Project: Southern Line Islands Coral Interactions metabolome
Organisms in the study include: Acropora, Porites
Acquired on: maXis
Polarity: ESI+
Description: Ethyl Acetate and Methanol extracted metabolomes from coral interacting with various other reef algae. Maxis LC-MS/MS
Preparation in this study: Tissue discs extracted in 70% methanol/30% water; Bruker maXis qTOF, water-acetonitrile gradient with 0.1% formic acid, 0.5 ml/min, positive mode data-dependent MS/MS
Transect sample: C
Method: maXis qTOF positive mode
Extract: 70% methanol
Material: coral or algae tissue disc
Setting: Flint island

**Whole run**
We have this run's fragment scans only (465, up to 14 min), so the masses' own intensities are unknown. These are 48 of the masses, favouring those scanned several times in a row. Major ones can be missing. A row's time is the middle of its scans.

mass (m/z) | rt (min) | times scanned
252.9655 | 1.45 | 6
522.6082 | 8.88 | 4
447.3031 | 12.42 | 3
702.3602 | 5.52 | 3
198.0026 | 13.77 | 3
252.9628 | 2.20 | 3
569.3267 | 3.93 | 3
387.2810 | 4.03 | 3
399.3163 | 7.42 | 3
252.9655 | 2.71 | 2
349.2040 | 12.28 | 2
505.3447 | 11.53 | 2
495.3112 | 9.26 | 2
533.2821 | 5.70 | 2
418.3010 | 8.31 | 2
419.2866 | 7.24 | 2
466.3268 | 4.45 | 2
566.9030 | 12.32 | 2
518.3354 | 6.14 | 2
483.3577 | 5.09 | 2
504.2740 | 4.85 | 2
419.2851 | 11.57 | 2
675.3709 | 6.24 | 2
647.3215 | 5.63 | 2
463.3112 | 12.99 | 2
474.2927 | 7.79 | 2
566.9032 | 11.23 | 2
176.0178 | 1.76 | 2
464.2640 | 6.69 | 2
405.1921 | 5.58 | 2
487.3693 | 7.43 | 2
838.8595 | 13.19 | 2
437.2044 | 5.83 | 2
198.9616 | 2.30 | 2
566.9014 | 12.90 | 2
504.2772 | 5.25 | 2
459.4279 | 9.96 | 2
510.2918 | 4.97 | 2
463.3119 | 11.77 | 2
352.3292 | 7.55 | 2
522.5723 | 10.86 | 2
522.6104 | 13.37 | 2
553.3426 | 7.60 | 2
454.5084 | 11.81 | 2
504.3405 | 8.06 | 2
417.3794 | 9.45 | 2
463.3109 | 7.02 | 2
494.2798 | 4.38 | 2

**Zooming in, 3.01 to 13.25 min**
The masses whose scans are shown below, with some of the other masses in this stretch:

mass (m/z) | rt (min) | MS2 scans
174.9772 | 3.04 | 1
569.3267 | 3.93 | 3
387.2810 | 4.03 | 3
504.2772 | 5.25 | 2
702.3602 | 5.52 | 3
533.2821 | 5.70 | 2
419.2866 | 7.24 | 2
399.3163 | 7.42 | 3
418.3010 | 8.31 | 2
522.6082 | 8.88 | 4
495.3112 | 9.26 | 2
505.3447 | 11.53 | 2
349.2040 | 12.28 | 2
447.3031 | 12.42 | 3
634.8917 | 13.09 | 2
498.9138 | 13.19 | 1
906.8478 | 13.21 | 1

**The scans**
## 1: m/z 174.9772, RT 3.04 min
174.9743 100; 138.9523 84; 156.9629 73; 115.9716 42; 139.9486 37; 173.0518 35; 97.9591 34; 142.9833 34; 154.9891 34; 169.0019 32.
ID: Reads as inorganic or metal-containing ion. This scan alone may not settle the call. Estimated probability 0.75.

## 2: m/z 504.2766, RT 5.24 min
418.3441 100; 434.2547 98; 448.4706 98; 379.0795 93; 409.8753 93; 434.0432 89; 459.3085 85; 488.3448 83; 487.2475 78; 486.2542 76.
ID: Tentative composition C26H43KNO6+. Another ion of the same compound would help confirm this.

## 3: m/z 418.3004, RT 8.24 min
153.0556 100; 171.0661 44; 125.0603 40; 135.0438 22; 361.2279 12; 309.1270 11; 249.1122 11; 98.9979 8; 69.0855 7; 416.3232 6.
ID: Tentative composition C25H40NO4+. This scan alone may not settle the call. Estimated probability 0.59.
Annotated peaks: 249.1122 C14H17O4+; 171.0661 C8H11O4+; 153.0556 C8H9O3+; 135.0438 C8H7O2+; 125.0603 C7H9O2+

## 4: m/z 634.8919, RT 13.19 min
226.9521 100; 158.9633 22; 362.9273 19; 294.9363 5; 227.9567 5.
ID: Reads as inorganic or metal-containing ion. Estimated probability 0.80.

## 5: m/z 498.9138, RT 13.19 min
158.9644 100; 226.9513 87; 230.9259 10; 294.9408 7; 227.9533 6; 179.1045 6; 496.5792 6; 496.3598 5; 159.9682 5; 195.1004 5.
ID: Reads as inorganic or metal-containing ion. Estimated probability 0.80.

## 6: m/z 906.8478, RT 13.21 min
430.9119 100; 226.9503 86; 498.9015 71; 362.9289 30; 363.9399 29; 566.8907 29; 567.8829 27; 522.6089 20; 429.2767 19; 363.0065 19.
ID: Tentative composition C57H112NO6+. Much of the strong signal is not assigned to this ion.

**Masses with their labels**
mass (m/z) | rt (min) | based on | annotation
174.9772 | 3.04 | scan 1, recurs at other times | probably an inorganic or metal-containing ion (perhaps background, or a peak's tail)
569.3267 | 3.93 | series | likely an ethoxylated polymer, one of a series with steps of C2H4O
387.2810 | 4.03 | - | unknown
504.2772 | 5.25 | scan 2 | tentatively C26H43KNO6+
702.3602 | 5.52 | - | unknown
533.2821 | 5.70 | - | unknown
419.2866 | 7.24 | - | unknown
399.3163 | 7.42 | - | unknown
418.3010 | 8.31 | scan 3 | tentatively C25H40NO4+
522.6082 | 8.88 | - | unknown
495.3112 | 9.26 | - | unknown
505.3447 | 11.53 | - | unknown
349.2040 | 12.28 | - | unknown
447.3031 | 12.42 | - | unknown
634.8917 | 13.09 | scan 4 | probably an inorganic or metal-containing ion
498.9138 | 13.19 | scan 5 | probably an inorganic or metal-containing ion
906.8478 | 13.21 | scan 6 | tentatively C57H112NO6+ (the spectrum may be mixed)